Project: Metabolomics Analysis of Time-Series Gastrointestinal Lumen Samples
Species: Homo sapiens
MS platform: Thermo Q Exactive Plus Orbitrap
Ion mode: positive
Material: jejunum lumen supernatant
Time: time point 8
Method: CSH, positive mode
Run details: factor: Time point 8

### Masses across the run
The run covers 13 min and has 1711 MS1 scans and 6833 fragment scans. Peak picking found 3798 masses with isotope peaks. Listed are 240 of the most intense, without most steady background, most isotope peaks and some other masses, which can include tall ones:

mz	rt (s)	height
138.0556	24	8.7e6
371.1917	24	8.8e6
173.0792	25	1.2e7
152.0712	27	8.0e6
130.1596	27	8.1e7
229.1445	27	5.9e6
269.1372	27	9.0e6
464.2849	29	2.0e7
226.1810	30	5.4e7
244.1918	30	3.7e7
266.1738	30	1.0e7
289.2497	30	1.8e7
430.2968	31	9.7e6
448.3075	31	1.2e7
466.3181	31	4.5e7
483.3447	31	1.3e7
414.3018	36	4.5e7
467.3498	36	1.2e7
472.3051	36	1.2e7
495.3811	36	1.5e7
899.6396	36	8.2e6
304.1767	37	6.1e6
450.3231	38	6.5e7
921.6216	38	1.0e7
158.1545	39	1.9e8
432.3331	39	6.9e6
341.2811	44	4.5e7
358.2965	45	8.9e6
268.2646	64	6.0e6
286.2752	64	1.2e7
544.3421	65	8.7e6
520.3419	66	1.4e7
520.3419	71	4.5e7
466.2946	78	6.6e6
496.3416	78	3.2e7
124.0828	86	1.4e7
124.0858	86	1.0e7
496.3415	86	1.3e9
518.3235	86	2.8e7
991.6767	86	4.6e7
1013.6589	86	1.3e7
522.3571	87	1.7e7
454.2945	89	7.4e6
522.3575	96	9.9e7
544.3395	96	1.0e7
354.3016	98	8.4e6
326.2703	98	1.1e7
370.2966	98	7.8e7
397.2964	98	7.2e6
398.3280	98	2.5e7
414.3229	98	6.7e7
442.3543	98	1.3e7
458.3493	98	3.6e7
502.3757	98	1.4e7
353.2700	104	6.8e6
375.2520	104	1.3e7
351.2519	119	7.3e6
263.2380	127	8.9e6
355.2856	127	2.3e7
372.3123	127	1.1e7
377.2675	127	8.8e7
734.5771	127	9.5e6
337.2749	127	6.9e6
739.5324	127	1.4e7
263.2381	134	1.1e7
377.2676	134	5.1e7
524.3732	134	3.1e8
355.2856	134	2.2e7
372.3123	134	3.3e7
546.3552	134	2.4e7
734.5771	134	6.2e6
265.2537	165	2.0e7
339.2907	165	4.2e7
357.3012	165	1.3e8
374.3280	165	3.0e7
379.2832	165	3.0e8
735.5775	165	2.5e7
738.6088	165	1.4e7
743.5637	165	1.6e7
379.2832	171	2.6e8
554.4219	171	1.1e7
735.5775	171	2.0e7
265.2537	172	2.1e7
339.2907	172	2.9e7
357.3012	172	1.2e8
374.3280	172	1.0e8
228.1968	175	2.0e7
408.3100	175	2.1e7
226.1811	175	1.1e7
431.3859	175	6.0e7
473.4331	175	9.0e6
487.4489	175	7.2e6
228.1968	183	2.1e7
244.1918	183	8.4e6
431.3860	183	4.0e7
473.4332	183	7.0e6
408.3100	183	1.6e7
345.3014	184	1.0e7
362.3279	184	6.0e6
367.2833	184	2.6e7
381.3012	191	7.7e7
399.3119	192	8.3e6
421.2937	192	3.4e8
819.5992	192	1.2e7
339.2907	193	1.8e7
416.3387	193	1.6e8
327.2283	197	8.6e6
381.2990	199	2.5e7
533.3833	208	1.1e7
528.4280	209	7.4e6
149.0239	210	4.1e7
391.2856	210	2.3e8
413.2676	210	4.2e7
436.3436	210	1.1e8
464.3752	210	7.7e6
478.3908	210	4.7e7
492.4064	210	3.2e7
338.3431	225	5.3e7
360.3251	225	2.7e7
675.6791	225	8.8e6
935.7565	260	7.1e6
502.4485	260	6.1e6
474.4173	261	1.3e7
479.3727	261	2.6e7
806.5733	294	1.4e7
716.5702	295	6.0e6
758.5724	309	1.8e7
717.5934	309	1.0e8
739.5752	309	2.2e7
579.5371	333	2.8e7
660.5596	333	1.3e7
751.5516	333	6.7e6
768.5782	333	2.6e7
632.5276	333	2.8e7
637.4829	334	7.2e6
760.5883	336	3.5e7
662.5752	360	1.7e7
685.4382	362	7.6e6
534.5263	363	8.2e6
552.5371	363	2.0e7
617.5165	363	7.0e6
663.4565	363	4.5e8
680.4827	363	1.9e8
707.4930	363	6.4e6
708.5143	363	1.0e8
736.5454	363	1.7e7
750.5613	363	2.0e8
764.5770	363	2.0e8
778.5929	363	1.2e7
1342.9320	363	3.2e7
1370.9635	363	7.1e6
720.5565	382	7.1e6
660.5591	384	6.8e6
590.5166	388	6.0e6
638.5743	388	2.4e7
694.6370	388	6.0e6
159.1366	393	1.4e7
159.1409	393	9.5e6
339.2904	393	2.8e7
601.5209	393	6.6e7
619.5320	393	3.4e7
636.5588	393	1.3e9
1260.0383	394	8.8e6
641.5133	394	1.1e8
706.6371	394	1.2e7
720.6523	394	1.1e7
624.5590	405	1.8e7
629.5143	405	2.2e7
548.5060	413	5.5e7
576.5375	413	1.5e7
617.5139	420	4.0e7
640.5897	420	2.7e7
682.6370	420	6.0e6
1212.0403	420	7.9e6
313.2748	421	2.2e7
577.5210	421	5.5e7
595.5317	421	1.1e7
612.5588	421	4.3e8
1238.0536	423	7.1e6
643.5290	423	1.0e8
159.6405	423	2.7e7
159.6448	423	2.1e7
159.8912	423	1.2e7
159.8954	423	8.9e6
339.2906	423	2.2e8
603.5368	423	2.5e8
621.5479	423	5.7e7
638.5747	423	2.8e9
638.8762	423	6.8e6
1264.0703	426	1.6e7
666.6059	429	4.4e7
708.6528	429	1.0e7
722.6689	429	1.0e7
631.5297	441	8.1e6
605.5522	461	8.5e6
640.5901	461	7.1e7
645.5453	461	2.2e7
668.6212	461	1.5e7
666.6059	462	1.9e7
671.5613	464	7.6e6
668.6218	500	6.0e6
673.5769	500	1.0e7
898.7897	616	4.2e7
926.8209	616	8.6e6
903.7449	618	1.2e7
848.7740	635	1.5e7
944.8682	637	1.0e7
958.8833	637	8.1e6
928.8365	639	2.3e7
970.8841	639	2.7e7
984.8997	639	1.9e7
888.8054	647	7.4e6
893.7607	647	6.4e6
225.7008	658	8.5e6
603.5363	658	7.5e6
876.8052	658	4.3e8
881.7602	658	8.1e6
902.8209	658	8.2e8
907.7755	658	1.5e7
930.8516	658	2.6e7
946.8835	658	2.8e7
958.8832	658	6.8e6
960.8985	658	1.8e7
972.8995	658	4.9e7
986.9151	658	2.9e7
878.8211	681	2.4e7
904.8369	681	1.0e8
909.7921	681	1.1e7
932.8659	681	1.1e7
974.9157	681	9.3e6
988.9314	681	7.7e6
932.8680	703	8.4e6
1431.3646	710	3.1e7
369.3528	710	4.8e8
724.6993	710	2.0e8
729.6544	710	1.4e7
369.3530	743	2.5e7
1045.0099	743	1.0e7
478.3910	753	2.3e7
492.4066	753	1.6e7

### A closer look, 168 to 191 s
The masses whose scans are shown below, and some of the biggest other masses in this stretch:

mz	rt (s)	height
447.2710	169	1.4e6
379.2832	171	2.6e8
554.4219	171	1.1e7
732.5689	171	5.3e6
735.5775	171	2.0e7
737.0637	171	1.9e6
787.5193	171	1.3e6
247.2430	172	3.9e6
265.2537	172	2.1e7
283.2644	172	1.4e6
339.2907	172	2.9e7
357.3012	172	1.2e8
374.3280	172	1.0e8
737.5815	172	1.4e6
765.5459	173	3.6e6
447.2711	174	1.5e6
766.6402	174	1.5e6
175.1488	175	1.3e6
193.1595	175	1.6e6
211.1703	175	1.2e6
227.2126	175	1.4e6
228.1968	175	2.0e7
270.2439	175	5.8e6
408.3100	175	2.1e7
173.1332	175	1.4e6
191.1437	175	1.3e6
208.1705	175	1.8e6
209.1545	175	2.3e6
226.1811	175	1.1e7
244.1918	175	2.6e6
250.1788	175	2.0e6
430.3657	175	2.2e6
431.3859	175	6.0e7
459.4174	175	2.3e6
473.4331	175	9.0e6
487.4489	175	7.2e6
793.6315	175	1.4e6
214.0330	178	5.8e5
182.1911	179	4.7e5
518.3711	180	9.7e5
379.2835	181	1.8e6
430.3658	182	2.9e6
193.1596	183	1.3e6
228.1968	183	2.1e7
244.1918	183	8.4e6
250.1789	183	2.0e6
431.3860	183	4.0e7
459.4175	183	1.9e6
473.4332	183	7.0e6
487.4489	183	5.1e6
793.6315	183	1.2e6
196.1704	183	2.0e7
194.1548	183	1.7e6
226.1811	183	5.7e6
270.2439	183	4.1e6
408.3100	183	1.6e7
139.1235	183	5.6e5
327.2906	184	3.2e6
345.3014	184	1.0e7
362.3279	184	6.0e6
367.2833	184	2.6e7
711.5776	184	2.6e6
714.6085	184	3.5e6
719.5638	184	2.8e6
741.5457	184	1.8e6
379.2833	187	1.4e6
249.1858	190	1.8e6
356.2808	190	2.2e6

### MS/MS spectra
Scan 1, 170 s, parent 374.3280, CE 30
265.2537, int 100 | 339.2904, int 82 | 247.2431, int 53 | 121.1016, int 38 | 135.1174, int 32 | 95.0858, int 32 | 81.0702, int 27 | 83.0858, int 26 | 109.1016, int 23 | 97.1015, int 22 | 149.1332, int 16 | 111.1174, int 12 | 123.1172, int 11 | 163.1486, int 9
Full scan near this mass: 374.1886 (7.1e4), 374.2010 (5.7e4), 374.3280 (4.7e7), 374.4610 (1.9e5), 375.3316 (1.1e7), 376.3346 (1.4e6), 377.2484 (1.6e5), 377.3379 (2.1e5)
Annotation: [M+NH4]+ of MG 18:1, C21H40O4; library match, given at the level the spectrum supports. The chain is known only by its carbons and double bonds.
Peak formulas, by exact mass: 81.0702 C6H9+; 83.0858 C6H11+; 95.0858 C7H11+; 97.1015 C7H13+; 109.1016 C8H13+; 111.1174 C8H15+; 121.1016 C9H13+; 123.1172 C9H15+; 135.1174 C10H15+; 149.1332 C11H17+; 163.1486 C12H19+; 247.2431 C18H31+; 265.2537 C18H33O+; 339.2904 C21H39O3+ (H2O + NH3 lost)

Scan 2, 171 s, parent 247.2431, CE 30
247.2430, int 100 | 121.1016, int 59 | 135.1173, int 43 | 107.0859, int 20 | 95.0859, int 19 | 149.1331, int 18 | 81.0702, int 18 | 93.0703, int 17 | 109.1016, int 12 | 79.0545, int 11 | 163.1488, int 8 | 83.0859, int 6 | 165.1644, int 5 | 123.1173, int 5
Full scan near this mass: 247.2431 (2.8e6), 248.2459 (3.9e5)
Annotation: Appears at about the same time as scan 1, whose fragments include this mass, so it may be a piece formed before the scan. Going by this scan only: Ion formula C18H31+; adduct and structure open. (p = 1.00).
Peak formulas, by exact mass: 79.0545 C6H7+; 81.0702 C6H9+; 83.0859 C6H11+; 93.0703 C7H9+; 95.0859 C7H11+; 107.0859 C8H11+; 109.1016 C8H13+; 121.1016 C9H13+; 123.1173 C9H15+; 135.1173 C10H15+; 149.1331 C11H17+ (C7H14 lost); 163.1488 C12H19+ (C6H12 lost); 165.1644 C12H21+ (C6H10 lost); 247.2430 C18H31+ (precursor)

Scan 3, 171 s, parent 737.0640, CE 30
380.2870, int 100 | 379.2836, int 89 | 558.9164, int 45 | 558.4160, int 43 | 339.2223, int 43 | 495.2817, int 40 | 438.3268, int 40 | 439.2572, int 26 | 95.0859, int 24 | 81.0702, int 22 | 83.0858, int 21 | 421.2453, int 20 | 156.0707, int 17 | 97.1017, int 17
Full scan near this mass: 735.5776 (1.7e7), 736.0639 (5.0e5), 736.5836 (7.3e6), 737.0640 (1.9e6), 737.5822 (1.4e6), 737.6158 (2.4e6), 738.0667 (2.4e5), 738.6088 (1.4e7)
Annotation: Small ions: 97.1017 C7H13+, 95.0859 C7H11+, 83.0858 C6H11+, 81.0702 C6H9+. The spectrum may be mixed.

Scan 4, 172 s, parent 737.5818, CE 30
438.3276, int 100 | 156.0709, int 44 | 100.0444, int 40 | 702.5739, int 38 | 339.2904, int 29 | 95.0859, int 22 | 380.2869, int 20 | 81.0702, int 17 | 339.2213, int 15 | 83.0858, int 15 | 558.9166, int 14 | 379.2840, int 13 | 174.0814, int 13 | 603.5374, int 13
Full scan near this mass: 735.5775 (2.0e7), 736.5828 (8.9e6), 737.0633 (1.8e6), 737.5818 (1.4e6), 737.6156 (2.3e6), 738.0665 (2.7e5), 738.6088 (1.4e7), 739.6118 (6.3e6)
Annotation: Small ions: 95.0859 C7H11+, 83.0858 C6H11+, 81.0702 C6H9+. The spectrum may be mixed.

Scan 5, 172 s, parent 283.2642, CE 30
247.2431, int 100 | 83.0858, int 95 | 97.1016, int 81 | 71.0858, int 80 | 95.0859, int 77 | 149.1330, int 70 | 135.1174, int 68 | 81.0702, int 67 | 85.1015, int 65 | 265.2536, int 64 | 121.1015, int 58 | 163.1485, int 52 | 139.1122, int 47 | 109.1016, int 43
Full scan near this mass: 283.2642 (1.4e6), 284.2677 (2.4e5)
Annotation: Ion formula C18H35O2+; adduct and structure open. (p = 1.00).
Peak formulas, by exact mass: 71.0858 C5H11+; 81.0702 C6H9+; 83.0858 C6H11+; 85.1015 C6H13+; 95.0859 C7H11+; 97.1016 C7H13+; 109.1016 C8H13+; 121.1015 C9H13+; 135.1174 C10H15+; 139.1122 C9H15O+; 149.1330 C11H17+; 247.2431 C18H31+ (2 H2O lost); 265.2536 C18H33O+ (H2O lost)

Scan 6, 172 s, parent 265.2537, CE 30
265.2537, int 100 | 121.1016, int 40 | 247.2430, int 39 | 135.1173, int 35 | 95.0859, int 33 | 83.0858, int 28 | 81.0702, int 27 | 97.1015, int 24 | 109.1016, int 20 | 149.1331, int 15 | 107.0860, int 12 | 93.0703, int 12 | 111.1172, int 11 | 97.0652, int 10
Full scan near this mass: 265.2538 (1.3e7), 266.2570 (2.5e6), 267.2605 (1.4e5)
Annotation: Comes out with scan 1, which has this ion among its fragments, so it may be a piece broken off in the ion source. Without that clue: Ion formula C18H33O+; adduct and structure open. (p = 1.00).
Peak formulas, by exact mass: 81.0702 C6H9+; 83.0858 C6H11+; 93.0703 C7H9+; 95.0859 C7H11+; 97.0652 C6H9O+; 97.1015 C7H13+; 107.0860 C8H11+; 109.1016 C8H13+; 111.1172 C8H15+; 121.1016 C9H13+; 135.1173 C10H15+; 149.1331 C11H17+; 247.2430 C18H31+ (H2O lost); 265.2537 C18H33O+ (precursor)

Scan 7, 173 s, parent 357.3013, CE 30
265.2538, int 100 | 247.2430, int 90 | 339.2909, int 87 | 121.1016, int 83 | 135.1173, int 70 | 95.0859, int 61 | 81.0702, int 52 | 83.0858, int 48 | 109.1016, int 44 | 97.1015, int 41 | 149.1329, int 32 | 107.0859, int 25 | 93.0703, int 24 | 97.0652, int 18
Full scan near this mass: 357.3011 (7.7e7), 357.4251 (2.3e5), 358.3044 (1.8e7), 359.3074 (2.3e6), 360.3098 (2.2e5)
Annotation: Elutes with scan 1, and together they fit one molecule, C21H40O4, as [M+NH4]+ there and [M+H]+ here. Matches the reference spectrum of MG 18:1: C21H40O4, ion [M+H]+.
Peak formulas, by exact mass: 81.0702 C6H9+; 83.0858 C6H11+; 93.0703 C7H9+; 95.0859 C7H11+; 97.0652 C6H9O+; 97.1015 C7H13+; 107.0859 C8H11+; 109.1016 C8H13+; 121.1016 C9H13+; 135.1173 C10H15+; 149.1329 C11H17+; 247.2430 C18H31+; 265.2538 C18H33O+ (C3H8O3 lost); 339.2909 C21H39O3+ (H2O lost)

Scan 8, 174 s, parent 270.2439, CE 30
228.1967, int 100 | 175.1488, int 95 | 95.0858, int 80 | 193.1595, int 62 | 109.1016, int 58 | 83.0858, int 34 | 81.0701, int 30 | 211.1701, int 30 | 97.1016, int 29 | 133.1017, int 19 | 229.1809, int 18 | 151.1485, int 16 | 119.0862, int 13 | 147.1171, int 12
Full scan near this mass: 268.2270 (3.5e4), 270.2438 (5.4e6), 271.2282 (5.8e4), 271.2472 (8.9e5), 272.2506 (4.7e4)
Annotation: Ion formula C16H32NO2+; adduct and structure open. (p = 0.99).
Peak formulas, by exact mass: 81.0701 C6H9+; 83.0858 C6H11+; 95.0858 C7H11+; 97.1016 C7H13+; 109.1016 C8H13+; 119.0862 C9H11+; 133.1017 C10H13+; 147.1171 C11H15+; 151.1485 C11H19+; 175.1488 C13H19+; 193.1595 C13H21O+; 211.1701 C13H23O2+ (C3H9N lost); 228.1967 C13H26NO2+ (C3H6 lost)

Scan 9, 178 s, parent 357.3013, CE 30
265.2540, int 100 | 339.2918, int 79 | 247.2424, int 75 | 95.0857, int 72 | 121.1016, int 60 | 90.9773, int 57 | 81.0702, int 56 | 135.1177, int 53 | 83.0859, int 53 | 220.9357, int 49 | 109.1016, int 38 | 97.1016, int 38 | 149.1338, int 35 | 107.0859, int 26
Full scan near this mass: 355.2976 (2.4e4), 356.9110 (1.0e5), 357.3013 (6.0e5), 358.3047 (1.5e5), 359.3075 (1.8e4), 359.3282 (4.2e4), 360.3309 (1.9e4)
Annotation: Comes out with scan 1, and together they fit one molecule, C21H40O4, as [M+NH4]+ there and [M+H]+ here. So this ion is probably C21H41O4+.
Peak formulas, by exact mass: 81.0702 C6H9+; 83.0859 C6H11+; 95.0857 C7H11+; 97.1016 C7H13+; 107.0859 C8H11+; 109.1016 C8H13+; 121.1016 C9H13+; 135.1177 C10H15+; 149.1338 C11H17+; 247.2424 C18H31+; 265.2540 C18H33O+ (C3H8O3 lost)

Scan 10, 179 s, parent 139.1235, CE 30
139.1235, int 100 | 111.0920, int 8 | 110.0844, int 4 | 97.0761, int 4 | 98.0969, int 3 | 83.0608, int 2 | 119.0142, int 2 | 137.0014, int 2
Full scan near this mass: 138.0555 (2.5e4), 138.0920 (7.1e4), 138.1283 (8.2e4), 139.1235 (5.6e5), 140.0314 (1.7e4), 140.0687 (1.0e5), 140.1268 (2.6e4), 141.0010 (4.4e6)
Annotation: Ion formula C8H15N2+; adduct and structure open. (p = 0.99).
Peak formulas, by exact mass: 83.0608 C4H7N2+ (C4H8 lost); 97.0761 C5H9N2+ (C3H6 lost); 98.0969 C6H12N+ (C2H3N lost); 111.0920 C6H11N2+ (C2H4 lost); 139.1235 C8H15N2+ (precursor)

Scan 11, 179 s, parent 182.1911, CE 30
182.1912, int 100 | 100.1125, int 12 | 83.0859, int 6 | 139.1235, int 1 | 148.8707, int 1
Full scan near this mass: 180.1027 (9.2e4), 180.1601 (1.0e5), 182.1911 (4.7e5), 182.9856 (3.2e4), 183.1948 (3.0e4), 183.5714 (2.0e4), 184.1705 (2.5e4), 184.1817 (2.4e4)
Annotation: Ion formula C12H24N+; adduct and structure open. (p = 1.00).
Peak formulas, by exact mass: 83.0859 C6H11+ (C6H13N lost); 100.1125 C6H14N+ (C6H10 lost); 182.1912 C12H24N+ (precursor)

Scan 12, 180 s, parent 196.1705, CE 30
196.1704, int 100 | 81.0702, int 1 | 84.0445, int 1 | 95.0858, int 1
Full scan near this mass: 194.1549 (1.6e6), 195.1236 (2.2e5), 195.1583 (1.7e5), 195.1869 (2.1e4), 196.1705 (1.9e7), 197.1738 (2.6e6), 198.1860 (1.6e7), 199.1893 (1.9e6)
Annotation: Ion formula C12H22NO+; adduct and structure open. (p = 1.00).
Peak formulas, by exact mass: 81.0702 C6H9+; 84.0445 C4H6NO+; 95.0858 C7H11+; 196.1704 C12H22NO+ (precursor)

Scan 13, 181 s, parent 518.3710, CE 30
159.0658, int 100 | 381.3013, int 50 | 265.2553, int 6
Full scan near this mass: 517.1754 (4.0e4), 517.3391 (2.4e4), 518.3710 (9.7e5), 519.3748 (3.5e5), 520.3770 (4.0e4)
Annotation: Likely formula C27H48O8 ([M+NH4]+, ion C27H52NO8+). (p = 1.00).
Structure candidates for C27H48O8 [M+NH4]+, most likely first: 2,3-diacetyloxypropyl 12-acetyloxyoctadecanoate, CCCCCCC(CCCCCCCCCCC(=O)OCC(COC(C)=O)OC(C)=O)OC(C)=O, p=45%; 1,3-diacetyloxypropan-2-yl 12-acetyloxyoctadecanoate, CCCCCCC(CCCCCCCCCCC(=O)OC(COC(C)=O)COC(C)=O)OC(C)=O, p=7%; CCCCCCCC(CCCCCCCCCC(=O)OCC(COC(C)=O)OC(C)=O)OC(C)=O, p=6%; 2,3-diacetyloxypropyl 9-acetyloxyoctadecanoate, CCCCCCCCCC(CCCCCCCC(=O)OCC(COC(C)=O)OC(C)=O)OC(C)=O, p=4%; 1,3-diacetyloxypropan-2-yl 10-acetyloxyoctadecanoate, CCCCCCCCC(CCCCCCCCC(=O)OC(COC(C)=O)COC(C)=O)OC(C)=O, p=3%; not listed, p=35%
Peak formulas, by exact mass: 159.0658 C7H11O4+; 381.3013 C23H41O4+

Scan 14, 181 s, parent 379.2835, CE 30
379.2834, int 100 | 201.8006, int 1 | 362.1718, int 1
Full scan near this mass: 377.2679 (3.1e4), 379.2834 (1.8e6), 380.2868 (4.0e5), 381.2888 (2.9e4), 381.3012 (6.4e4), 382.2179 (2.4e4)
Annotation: Ion formula C21H40NaO4+; adduct and structure open. This ion alone may not settle the call.

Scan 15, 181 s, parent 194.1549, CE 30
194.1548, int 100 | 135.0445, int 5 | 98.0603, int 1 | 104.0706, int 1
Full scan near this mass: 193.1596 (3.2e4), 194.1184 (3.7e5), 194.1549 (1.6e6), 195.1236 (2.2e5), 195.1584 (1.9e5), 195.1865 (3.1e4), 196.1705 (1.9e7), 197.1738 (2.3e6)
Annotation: Ion formula C12H20NO+; adduct and structure open. Possibly formed in the source.

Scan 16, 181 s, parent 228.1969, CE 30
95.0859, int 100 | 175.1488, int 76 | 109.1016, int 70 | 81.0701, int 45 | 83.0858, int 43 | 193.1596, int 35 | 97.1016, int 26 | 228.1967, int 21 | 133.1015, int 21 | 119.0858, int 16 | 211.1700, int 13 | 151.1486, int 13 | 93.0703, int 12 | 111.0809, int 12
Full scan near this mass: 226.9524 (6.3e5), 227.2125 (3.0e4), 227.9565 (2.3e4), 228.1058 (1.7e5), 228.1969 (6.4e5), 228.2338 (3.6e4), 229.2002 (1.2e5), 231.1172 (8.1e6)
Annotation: Ion formula C13H26NO2+; adduct and structure open. (p = 1.00).
Peak formulas, by exact mass: 81.0701 C6H9+; 83.0858 C6H11+; 93.0703 C7H9+; 95.0859 C7H11+; 97.1016 C7H13+; 109.1016 C8H13+; 111.0809 C7H11O+; 119.0858 C9H11+; 133.1015 C10H13+; 151.1486 C11H19+ (C2H7NO2 lost); 175.1488 C13H19+ (2 H2O + NH3 lost); 193.1596 C13H21O+ (H2O + NH3 lost); 211.1700 C13H23O2+ (NH3 lost); 228.1967 C13H26NO2+ (precursor)

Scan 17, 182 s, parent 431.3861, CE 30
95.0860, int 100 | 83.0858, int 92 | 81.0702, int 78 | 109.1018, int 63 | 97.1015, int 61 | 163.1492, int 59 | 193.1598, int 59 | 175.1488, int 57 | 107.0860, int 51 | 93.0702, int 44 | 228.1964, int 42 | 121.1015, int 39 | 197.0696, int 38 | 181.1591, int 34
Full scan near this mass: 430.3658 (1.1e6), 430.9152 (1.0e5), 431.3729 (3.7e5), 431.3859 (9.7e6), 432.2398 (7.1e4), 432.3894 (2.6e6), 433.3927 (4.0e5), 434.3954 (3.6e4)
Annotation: Tentative formulas, best first: C24H51N2O4+ 0.79. If C24H51N2O4+: fragments: 228.1964 C13H26NO2+, 193.1598 C13H21O+, 181.1591 C12H21O+, 175.1488 C13H19+, 163.1492 C12H19+, 121.1015 C9H13+, 109.1018 C8H13+, 107.0860 C8H11+, 97.1015 C7H13+, 95.0860 C7H11+, 93.0702 C7H9+, 83.0858 C6H11+, 81.0702 C6H9+.

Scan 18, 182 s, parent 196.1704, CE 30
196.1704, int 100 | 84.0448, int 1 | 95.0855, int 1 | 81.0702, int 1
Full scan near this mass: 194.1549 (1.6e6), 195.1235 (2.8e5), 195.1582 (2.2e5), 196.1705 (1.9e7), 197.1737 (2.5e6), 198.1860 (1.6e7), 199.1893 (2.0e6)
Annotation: Ion formula C12H22NO+; adduct and structure open. (p = 1.00).
Peak formulas, by exact mass: 81.0702 C6H9+; 84.0448 C4H6NO+; 95.0855 C7H11+; 196.1704 C12H22NO+ (precursor)

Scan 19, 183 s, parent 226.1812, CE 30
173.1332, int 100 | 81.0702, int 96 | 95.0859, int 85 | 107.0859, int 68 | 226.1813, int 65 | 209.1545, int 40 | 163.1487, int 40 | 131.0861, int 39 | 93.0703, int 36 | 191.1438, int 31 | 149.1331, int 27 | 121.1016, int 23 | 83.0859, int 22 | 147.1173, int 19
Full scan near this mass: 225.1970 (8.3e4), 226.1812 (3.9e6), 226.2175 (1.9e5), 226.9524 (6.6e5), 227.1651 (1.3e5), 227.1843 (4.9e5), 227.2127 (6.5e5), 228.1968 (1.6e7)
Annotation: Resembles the [M+H-H2O]+ spectrum of Brassylic acid (O=C(O)CCCCCCCCCCCC(=O)O, m/z 227.1642); the precursor differs by +HN -O. (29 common, 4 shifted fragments) Ion formula C13H24NO2+. Most simply O replaced by NH (such as acid to amide), position undetermined. The scaffold is a hypothesis.
Peak formulas, by exact mass: 81.0702 C6H9+; 83.0859 C6H11+; 93.0703 C7H9+; 95.0859 C7H11+; 107.0859 C8H11+; 121.1016 C9H13+; 131.0861 C10H11+; 147.1173 C11H15+; 149.1331 C11H17+ (C2H7NO2 lost); 163.1487 C12H19+ (CH5NO2 lost); 173.1332 C13H17+ (2 H2O + NH3 lost); 191.1438 C13H19O+ (H2O + NH3 lost); 209.1545 C13H21O2+ (NH3 lost); 226.1813 C13H24NO2+ (precursor)

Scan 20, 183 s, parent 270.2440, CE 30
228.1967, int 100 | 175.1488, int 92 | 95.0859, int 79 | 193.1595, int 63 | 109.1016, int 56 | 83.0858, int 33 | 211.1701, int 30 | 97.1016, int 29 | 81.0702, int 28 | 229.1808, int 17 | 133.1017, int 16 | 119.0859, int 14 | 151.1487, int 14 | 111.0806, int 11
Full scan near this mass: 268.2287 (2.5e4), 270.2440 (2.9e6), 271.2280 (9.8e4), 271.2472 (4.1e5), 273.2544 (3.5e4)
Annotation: Ion formula C16H32NO2+; adduct and structure open. (p = 0.90).
Peak formulas, by exact mass: 81.0702 C6H9+; 83.0858 C6H11+; 95.0859 C7H11+; 97.1016 C7H13+; 109.1016 C8H13+; 111.0806 C7H11O+; 119.0859 C9H11+; 133.1017 C10H13+; 151.1487 C11H19+; 175.1488 C13H19+; 193.1595 C13H21O+; 211.1701 C13H23O2+ (C3H9N lost); 228.1967 C13H26NO2+ (C3H6 lost)

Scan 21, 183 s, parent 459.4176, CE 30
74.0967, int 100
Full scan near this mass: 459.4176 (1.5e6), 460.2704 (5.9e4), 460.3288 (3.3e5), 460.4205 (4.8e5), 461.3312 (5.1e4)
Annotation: Tentative formulas, best first: C26H55N2O4+ 0.37. Small ions: 74.0967 C4H12N+.

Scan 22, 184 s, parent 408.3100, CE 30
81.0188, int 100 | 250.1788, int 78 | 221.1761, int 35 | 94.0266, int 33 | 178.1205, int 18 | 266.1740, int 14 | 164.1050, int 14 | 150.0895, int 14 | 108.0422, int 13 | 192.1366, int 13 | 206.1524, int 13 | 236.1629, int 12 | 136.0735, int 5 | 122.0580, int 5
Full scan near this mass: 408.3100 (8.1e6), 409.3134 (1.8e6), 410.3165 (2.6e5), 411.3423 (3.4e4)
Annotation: Tentative formulas, best first: C22H43NNaO4+ 0.08.

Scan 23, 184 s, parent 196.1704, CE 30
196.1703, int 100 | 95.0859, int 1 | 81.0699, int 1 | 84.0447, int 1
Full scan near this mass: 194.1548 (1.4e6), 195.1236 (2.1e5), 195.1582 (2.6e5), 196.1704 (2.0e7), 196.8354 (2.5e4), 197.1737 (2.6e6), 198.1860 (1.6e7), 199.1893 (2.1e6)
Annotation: Ion formula C12H22NO+; adduct and structure open. (p = 1.00).
Peak formulas, by exact mass: 81.0699 C6H9+; 84.0447 C4H6NO+; 95.0859 C7H11+; 196.1703 C12H22NO+ (precursor)

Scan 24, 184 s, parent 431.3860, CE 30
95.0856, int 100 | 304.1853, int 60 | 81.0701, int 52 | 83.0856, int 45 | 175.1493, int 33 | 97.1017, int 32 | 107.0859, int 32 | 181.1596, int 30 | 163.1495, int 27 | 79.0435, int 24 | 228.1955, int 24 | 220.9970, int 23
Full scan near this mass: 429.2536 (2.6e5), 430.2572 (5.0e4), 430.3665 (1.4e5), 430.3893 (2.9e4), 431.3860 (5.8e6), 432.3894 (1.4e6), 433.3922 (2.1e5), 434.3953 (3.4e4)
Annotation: Small ions: 107.0859 C8H11+, 97.1017 C7H13+, 95.0856 C7H11+, 83.0856 C6H11+, 81.0701 C6H9+.

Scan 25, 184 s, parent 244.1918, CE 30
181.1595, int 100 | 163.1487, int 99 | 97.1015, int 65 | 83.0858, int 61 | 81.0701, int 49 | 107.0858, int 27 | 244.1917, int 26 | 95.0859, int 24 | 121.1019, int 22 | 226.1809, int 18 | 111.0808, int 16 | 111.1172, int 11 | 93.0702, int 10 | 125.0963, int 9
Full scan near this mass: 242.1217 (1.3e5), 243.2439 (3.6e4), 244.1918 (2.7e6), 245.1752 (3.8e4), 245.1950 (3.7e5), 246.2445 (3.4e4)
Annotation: Ion formula C13H26NO3+; adduct and structure open. (p = 1.00).
Peak formulas, by exact mass: 81.0701 C6H9+; 83.0858 C6H11+; 93.0702 C7H9+; 95.0859 C7H11+; 97.1015 C7H13+; 107.0858 C8H11+; 111.0808 C7H11O+; 111.1172 C8H15+; 121.1019 C9H13+; 125.0963 C8H13O+; 163.1487 C12H19+; 181.1595 C12H21O+ (CH5NO2 lost); 226.1809 C13H24NO2+ (H2O lost); 244.1917 C13H26NO3+ (precursor)

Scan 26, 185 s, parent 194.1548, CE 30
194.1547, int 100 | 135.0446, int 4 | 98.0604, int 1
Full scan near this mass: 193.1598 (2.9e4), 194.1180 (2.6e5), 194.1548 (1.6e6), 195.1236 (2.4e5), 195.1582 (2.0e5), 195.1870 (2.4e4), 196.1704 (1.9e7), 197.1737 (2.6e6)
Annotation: Ion formula C12H20NO+; adduct and structure open. Possibly formed in the source.

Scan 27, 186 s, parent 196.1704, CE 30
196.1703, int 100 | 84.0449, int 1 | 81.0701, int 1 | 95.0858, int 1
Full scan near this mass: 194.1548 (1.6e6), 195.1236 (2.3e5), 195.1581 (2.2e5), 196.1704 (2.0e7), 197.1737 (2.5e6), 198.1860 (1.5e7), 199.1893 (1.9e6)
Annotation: Ion formula C12H22NO+; adduct and structure open. (p = 1.00).
Peak formulas, by exact mass: 81.0701 C6H9+; 84.0449 C4H6NO+; 95.0858 C7H11+; 196.1703 C12H22NO+ (precursor)

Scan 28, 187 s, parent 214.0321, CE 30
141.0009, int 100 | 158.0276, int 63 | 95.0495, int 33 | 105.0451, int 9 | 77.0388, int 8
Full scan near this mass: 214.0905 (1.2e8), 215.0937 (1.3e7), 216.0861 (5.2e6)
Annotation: Not annotated. The spectrum may be mixed.

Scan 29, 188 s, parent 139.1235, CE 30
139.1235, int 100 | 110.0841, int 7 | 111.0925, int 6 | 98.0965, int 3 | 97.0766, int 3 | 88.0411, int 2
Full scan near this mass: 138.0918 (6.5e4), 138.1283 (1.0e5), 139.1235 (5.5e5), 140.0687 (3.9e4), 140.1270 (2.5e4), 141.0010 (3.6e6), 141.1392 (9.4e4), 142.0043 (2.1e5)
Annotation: Ion formula C8H15N2+; adduct and structure open. (p = 1.00).
Peak formulas, by exact mass: 97.0766 C5H9N2+ (C3H6 lost); 98.0965 C6H12N+ (C2H3N lost); 111.0925 C6H11N2+ (C2H4 lost); 139.1235 C8H15N2+ (precursor)

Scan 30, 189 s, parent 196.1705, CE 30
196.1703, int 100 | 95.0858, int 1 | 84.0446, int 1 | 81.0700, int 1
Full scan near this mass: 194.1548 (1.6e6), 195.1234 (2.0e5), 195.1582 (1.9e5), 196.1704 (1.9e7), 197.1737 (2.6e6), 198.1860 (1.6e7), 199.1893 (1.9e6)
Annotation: Ion formula C12H22NO+; adduct and structure open. (p = 1.00).
Peak formulas, by exact mass: 81.0700 C6H9+; 84.0446 C4H6NO+; 95.0858 C7H11+; 196.1703 C12H22NO+ (precursor)

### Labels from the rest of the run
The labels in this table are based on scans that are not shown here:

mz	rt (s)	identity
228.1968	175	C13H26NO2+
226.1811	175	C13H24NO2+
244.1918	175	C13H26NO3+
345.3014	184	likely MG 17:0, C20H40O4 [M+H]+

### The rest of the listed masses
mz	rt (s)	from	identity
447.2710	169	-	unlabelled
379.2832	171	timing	probably [M+Na]+ of the molecule that gives 357.3012 (putatively MG 18:1)
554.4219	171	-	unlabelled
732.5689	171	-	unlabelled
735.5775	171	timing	probably [2M+Na]+ of the molecule that gives 357.3012 (putatively MG 18:1)
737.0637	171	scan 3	unlabelled
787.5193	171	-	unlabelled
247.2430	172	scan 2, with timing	C18H31+, probably an in-source fragment of the molecule that gives 357.3012 (putatively MG 18:1)
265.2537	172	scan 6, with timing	C18H33O+, probably an in-source fragment of the molecule that gives 357.3012 (putatively MG 18:1)
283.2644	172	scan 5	C18H35O2+
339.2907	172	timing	probably [M+H-H2O]+ of the molecule that gives 357.3012 (putatively MG 18:1)
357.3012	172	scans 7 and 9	putatively MG 18:1, C21H40O4 [M+H]+
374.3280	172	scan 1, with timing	probably [M+NH4]+ of the molecule that gives 357.3012 (putatively MG 18:1)
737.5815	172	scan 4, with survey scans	probably an isotope peak of 735.5775
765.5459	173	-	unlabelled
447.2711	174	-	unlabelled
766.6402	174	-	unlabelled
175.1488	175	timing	probably an in-source fragment of the molecule that gives 270.2439 (C16H32NO2+)
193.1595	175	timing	probably an in-source fragment of the molecule that gives 270.2439 (C16H32NO2+)
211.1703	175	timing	probably an in-source fragment of the molecule that gives 270.2439 (C16H32NO2+)
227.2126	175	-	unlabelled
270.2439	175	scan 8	C16H32NO2+
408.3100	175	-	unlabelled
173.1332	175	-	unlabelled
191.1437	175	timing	probably [M+H-2H2O]+ of the molecule that gives 244.1918 (C13H22O3)
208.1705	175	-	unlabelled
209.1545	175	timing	probably [M+H-H2O]+ of the molecule that gives 244.1918 (C13H22O3)
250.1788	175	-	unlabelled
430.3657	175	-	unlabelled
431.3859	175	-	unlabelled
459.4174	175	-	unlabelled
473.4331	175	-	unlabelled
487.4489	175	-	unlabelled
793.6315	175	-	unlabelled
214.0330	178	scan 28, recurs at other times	unlabelled (perhaps background, or a peak's tail)
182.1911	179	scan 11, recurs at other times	C12H24N+ (perhaps background, or a peak's tail)
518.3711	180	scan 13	probably C27H48O8 [M+NH4]+
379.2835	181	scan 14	probably C21H40NaO4+
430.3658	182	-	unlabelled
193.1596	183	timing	probably an in-source fragment of the molecule that gives 228.1968 (C13H26NO2+)
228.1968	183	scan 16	C13H26NO2+
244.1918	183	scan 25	C13H26NO3+
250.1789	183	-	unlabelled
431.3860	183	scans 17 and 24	unlabelled
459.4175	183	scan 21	unlabelled
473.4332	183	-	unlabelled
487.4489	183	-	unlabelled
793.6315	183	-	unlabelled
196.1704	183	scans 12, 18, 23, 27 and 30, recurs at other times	C12H22NO+ (perhaps background, or a peak's tail)
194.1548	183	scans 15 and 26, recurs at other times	probably C12H20NO+ (perhaps background, or a peak's tail)
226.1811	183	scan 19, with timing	C13H24NO2+, probably an in-source fragment of the molecule that gives 244.1918 (C13H26NO3+)
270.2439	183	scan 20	C16H32NO2+
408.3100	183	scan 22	unlabelled
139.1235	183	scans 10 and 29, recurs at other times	C8H15N2+ (perhaps background, or a peak's tail)
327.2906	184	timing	probably [M+H-H2O]+ of the molecule that gives 345.3014 (likely MG 17:0)
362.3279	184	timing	probably [M+NH4]+ of the molecule that gives 345.3014 (likely MG 17:0)
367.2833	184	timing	probably [M+Na]+ of the molecule that gives 345.3014 (likely MG 17:0)
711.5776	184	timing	probably [2M+Na]+ of the molecule that gives 345.3014 (likely MG 17:0)
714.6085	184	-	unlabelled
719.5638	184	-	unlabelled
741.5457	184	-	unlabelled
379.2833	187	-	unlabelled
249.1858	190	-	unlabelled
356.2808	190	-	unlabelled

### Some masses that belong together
- At 172 s, 7 masses probably come from one molecule, putatively MG 18:1 (C21H40O4): 357.3012 [M+H]+, 379.2832 [M+Na]+, 374.3280 [M+NH4]+, 339.2907 [M+H-H2O]+, 735.5775 [2M+Na]+, 247.2430 fragment and 265.2537 fragment.
- At 175 s, 3 masses probably come from one molecule, C13H22O3: 244.1918 [M+NH4]+, 209.1545 [M+H-H2O]+ and 191.1437 [M+H-2H2O]+.
- At 184 s, 5 masses probably come from one molecule, likely MG 17:0 (C20H40O4): 345.3014 [M+H]+, 367.2833 [M+Na]+, 362.3279 [M+NH4]+, 327.2906 [M+H-H2O]+ and 711.5776 [2M+Na]+.